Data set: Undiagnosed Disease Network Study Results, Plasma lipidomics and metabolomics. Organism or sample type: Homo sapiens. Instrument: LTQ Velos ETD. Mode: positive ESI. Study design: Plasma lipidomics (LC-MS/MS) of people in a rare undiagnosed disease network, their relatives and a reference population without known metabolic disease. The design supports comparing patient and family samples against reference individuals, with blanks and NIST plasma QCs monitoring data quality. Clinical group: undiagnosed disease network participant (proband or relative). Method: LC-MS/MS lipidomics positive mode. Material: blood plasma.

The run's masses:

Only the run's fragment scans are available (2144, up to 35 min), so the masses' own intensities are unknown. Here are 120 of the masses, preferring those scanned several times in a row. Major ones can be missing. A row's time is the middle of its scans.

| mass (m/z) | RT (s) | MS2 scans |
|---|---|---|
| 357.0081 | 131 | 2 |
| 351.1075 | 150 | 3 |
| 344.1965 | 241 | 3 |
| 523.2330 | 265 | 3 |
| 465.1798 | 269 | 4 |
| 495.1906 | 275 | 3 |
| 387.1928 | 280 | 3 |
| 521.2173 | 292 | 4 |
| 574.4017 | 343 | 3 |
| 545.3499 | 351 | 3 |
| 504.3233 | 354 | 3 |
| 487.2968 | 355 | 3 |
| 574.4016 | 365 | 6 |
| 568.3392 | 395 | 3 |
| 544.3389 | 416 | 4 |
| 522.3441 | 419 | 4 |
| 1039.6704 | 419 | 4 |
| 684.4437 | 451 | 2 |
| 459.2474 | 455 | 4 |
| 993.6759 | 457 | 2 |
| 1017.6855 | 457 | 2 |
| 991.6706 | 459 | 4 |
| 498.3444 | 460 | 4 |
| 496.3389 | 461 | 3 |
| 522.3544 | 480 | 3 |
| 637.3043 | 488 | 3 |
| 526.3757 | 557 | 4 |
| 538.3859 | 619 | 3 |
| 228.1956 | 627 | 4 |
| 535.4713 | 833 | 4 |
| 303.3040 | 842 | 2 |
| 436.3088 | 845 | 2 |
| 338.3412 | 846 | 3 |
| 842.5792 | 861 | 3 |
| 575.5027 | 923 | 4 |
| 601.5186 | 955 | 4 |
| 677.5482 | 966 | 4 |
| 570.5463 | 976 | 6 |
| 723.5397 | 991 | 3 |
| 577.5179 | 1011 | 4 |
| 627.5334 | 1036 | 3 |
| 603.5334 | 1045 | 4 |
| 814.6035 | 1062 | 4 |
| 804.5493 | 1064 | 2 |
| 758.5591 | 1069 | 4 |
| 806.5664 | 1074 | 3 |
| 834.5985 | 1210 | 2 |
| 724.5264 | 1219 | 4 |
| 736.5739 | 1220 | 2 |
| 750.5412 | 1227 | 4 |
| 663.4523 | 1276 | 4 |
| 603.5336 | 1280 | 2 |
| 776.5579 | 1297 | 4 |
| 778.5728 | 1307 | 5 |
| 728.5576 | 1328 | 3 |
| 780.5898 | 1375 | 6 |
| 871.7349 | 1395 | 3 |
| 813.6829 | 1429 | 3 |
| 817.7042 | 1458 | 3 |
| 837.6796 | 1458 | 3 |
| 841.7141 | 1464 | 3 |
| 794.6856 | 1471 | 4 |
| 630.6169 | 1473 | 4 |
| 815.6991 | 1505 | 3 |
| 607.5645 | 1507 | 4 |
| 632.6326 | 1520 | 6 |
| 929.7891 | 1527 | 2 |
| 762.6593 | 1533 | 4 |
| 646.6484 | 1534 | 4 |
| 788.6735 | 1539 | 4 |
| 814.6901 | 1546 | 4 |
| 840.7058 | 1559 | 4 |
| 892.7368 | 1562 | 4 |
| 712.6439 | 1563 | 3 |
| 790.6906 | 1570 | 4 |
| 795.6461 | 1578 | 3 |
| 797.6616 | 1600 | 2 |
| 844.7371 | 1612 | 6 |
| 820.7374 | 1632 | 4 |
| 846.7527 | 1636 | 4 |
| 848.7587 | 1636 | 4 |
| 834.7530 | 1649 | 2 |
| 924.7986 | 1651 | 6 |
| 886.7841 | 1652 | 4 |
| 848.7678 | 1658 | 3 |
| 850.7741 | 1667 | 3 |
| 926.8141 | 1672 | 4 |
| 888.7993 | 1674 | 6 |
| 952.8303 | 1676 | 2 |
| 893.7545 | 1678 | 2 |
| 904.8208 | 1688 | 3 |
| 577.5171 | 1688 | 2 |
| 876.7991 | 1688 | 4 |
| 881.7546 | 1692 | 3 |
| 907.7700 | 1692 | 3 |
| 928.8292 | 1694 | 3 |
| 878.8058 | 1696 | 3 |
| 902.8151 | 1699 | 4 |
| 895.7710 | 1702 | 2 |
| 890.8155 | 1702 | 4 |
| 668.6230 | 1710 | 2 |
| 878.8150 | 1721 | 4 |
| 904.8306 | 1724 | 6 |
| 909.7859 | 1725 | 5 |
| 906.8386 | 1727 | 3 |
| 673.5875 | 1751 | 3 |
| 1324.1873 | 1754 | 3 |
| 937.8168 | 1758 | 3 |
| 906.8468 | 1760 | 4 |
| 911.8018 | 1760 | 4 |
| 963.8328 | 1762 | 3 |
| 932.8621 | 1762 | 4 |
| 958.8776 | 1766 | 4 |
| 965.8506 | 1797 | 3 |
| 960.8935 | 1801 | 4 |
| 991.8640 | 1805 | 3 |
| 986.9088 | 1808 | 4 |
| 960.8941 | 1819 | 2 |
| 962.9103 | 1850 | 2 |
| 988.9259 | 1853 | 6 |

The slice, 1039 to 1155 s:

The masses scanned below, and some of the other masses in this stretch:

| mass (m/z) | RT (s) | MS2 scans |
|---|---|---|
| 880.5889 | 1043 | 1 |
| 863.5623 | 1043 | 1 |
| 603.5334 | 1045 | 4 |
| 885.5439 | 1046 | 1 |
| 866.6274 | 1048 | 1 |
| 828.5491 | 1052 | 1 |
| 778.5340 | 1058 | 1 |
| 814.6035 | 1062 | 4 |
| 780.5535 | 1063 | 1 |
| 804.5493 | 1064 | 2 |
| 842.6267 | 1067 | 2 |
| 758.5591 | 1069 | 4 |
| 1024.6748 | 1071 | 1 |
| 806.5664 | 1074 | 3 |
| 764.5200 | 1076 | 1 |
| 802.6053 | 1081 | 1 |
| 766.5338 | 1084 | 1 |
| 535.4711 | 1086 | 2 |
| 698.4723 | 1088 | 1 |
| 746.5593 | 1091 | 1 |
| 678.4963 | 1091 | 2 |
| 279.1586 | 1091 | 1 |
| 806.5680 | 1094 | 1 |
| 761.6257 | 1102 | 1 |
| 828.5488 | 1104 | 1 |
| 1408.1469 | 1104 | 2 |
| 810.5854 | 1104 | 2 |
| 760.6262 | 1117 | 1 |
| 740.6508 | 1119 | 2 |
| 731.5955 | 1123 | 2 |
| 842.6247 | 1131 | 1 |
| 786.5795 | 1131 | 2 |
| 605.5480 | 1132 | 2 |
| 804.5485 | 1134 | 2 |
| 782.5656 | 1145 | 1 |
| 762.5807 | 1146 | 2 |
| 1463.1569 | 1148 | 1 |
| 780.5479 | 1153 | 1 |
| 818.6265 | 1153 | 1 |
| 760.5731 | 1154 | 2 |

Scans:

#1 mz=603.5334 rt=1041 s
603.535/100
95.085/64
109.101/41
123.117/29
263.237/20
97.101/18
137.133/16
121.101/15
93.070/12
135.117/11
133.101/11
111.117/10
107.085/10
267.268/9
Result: Likely formula C39H72O5 ([M+H-H2O]+, ion C39H71O4+).
Fragment ions:
  603.535 C39H71O4+ precursor
  267.268 C18H35O+
  263.237 C18H31O+
  137.133 C10H17+
  135.117 C10H15+
  133.101 C10H13+
  123.117 C9H15+
  121.101 C9H13+
  111.117 C8H15+
  109.101 C8H13+
  107.085 C8H11+
  97.101 C7H13+
  95.085 C7H11+
  93.070 C7H9+

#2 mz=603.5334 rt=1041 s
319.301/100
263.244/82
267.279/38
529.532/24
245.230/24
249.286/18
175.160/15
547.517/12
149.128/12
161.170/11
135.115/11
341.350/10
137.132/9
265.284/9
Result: Ion formula probably C39H71O4+.

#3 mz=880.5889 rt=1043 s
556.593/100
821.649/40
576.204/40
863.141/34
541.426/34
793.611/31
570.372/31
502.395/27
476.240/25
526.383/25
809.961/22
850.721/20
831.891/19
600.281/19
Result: Ion formula probably C45H87NO13P+.

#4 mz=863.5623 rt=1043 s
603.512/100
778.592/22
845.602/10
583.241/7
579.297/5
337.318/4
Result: Ion formula probably C45H84O13P+. A better scan would help confirm this.

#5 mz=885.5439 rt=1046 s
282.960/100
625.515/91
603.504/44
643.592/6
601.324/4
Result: Ion formula probably C45H83NaO13P+. A better scan would help confirm this.

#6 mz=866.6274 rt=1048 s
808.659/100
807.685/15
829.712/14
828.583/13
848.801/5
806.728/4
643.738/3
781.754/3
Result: Ion formula probably C46H90NO11S+. What was isolated is the M+2 isotope of that ion.

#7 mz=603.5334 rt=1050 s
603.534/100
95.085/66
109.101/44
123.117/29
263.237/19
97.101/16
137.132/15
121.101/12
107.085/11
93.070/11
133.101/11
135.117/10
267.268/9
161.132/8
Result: Likely formula C39H72O5 ([M+H-H2O]+, ion C39H71O4+). Class: Glycerolipids.
Fragment ions:
  603.534 C39H71O4+ precursor
  267.268 C18H35O+
  263.237 C18H31O+
  161.132 C12H17+
  137.132 C10H17+
  135.117 C10H15+
  133.101 C10H13+
  123.117 C9H15+
  121.101 C9H13+
  109.101 C8H13+
  107.085 C8H11+
  97.101 C7H13+
  95.085 C7H11+
  93.070 C7H9+

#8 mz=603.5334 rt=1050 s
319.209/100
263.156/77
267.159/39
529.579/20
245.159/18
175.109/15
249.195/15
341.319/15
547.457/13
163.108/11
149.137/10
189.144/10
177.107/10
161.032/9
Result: Ion formula probably C39H71O4+.

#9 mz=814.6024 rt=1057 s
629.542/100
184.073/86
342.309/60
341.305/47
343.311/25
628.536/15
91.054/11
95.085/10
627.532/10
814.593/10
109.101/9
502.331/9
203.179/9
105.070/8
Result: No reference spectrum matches. No confident formula. Fragments with one fitting formula: 109.101 C8H13+, 105.070 C8H9+, 95.085 C7H11+, 91.054 C7H7+.

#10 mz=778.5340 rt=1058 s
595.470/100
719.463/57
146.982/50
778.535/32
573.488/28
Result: Ion formula probably C42H78NNaO8P+.
Fragment ions:
  778.535 C42H78NNaO8P+ precursor
  719.463 C39H69NaO8P+ (C3H9N lost)
  573.488 C37H65O4+
  146.982 C2H5NaO4P+

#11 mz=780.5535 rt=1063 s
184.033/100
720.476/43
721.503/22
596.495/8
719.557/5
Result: The ion is C44H79NO8P+. A better scan would help confirm this.

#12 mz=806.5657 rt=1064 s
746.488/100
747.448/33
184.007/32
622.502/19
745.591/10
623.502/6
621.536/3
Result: Ion formula probably C46H81NO8P+. A better scan would help confirm this.
Fragment ions:
  746.488 C43H71O8P+•

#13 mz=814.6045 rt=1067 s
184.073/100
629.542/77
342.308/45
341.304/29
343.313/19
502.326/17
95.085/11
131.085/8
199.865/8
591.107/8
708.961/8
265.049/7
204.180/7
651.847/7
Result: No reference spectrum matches. No confident formula. Fragments with one fitting formula: 131.085 C10H11+, 95.085 C7H11+.

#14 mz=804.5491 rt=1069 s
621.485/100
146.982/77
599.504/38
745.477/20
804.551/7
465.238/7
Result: Likely formula C44H80NO8P ([M+Na]+, ion C44H80NNaO8P+). Class: Glycerophospholipids.
Fragment ions:
  804.551 C44H80NNaO8P+ precursor
  745.477 C41H71NaO8P+ (C3H9N lost)
  599.504 C39H67O4+
  465.238 C23H39NaO6P+
  146.982 C2H5NaO4P+

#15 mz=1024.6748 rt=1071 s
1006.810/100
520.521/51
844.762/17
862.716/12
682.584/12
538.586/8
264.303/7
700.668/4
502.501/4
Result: Ion formula probably C52H98NO18+. A better scan would help confirm this. Some main peaks are unassigned, so the spectrum may be mixed.

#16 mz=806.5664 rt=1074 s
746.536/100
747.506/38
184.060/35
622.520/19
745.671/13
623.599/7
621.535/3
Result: Ion formula probably C46H81NO8P+. A better scan would help confirm this. Some main peaks are unassigned, so the spectrum may be mixed.

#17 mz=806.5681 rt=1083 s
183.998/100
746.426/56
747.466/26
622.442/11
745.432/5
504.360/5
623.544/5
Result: Ion formula probably C46H81NO8P+.

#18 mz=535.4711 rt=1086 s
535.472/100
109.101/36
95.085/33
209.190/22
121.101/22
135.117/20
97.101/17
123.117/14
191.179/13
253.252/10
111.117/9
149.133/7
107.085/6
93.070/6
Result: The ion is C34H63O4+.
Fragment ions:
  535.472 C34H63O4+ precursor
  253.252 C17H33O+
  209.190 C14H25O+
  191.179 C14H23+
  149.133 C11H17+
  135.117 C10H15+
  123.117 C9H15+
  121.101 C9H13+
  111.117 C8H15+
  109.101 C8H13+
  107.085 C8H11+
  97.101 C7H13+
  95.085 C7H11+
  93.070 C7H9+

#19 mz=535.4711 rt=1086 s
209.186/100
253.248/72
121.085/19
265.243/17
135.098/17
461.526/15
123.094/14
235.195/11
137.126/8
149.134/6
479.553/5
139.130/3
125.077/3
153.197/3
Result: The ion is C34H63O4+. A better scan would help confirm this.

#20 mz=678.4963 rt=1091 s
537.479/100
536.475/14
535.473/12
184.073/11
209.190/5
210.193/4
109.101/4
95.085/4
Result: Ion formula probably C36H71NO8P+. What was isolated is the M+2 isotope of that ion.

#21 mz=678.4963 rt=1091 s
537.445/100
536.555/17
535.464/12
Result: Ion formula probably C36H71NO8P+. What was isolated is the M+2 isotope of that ion.

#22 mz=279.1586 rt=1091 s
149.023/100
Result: Likely formula C16H22O4 ([M+H]+, ion C16H23O4+).
Fragment ions:
  149.023 C8H5O3+
Chance of each structure for C16H22O4 [M+H]+:
  Diisobutyl phthalate, CC(C)COC(=O)c1ccccc1C(=O)OCC(C)C (0.29)
  Dibutyl phthalate, CCCCOC(=O)c1ccccc1C(=O)OCCCC (0.07)
  Octyl hydrogen phthalate, CCCCCCCCOC(=O)c1ccccc1C(=O)O (0.07)
  not listed (0.57)

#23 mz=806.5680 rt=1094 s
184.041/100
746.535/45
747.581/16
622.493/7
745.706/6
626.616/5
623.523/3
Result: Ion formula probably C46H81NO8P+. A better scan would help confirm this.

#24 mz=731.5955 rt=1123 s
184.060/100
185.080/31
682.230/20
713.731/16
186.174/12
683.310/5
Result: Ion formula probably C41H82N2O6P+. What was isolated is the M+2 isotope of that ion.

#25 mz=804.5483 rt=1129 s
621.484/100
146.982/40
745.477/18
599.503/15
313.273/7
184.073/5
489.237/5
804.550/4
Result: Likely formula C44H80NO8P ([M+Na]+, ion C44H80NNaO8P+).
Fragment ions:
  804.550 C44H80NNaO8P+ precursor
  745.477 C41H71NaO8P+ (C3H9N lost)
  489.237 C25H39NaO6P+
  313.273 C19H37O3+
  146.982 C2H5NaO4P+

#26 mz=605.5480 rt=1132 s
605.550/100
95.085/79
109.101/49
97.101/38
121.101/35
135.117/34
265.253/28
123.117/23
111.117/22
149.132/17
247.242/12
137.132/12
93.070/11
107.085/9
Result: Likely formula C39H74O5 ([M+H-H2O]+, ion C39H73O4+).
Fragment ions:
  605.550 C39H73O4+ precursor
  265.253 C18H33O+
  247.242 C18H31+
  149.132 C11H17+
  137.132 C10H17+
  135.117 C10H15+
  123.117 C9H15+
  121.101 C9H13+
  111.117 C8H15+
  109.101 C8H13+
  107.085 C8H11+
  97.101 C7H13+
  95.085 C7H11+
  93.070 C7H9+

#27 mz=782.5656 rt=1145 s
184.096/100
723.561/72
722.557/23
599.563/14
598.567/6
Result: Ion formula probably C44H81NO8P+. A better scan would help confirm this.
Fragment ions:
  599.563 C37H75O5+
  184.096 C9H14NO3+

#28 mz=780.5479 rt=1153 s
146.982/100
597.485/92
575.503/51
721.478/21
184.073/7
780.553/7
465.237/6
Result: Likely formula C42H80NO8P ([M+Na]+, ion C42H80NNaO8P+).
Fragment ions:
  780.553 C42H80NNaO8P+ precursor
  721.478 C39H71NaO8P+ (C3H9N lost)
  465.237 C23H39NaO6P+
  146.982 C2H5NaO4P+

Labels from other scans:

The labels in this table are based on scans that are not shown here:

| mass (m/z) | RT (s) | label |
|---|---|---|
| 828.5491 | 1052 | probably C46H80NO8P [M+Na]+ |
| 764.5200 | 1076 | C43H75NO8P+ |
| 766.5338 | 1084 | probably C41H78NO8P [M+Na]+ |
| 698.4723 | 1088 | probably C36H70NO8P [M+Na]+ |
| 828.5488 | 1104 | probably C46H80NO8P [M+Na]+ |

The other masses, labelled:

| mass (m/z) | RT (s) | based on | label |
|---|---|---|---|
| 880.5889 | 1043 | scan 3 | tentatively C45H87NO13P+ |
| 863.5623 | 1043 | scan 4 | tentatively C45H84O13P+ |
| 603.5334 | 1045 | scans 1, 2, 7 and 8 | probably C39H72O5 [M+H-H2O]+ |
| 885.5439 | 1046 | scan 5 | tentatively C45H83NaO13P+ |
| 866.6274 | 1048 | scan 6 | perhaps an isotope peak of C46H90NO11S+ |
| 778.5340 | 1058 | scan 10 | tentatively C42H78NNaO8P+ |
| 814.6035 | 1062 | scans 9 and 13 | not assigned |
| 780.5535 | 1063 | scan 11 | probably C44H79NO8P+ |
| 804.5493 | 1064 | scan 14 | probably C44H80NO8P [M+Na]+ |
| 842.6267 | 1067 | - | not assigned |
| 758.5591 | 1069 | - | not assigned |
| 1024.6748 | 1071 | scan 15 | tentatively C52H98NO18+ (the spectrum may be mixed) |
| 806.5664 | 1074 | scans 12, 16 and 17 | tentatively C46H81NO8P+ |
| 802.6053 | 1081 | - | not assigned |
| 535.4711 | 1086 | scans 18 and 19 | C34H63O4+ |
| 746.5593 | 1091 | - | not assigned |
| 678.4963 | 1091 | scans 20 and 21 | perhaps an isotope peak of C36H71NO8P+ |
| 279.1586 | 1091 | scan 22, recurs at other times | probably C16H22O4 [M+H]+ (perhaps background, or a peak's tail) |
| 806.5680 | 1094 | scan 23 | tentatively C46H81NO8P+ |
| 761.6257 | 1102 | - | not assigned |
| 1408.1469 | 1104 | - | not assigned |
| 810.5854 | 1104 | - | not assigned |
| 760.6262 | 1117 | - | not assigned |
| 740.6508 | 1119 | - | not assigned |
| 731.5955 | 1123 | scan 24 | perhaps an isotope peak of C41H82N2O6P+ |
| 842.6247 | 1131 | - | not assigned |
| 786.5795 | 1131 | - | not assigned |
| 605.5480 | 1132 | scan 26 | probably C39H74O5 [M+H-H2O]+ |
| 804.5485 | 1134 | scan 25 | probably C44H80NO8P [M+Na]+ |
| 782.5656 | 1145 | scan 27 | tentatively C44H81NO8P+ |
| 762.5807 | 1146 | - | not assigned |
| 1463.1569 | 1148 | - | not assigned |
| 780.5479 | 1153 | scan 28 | probably C42H80NO8P [M+Na]+ |
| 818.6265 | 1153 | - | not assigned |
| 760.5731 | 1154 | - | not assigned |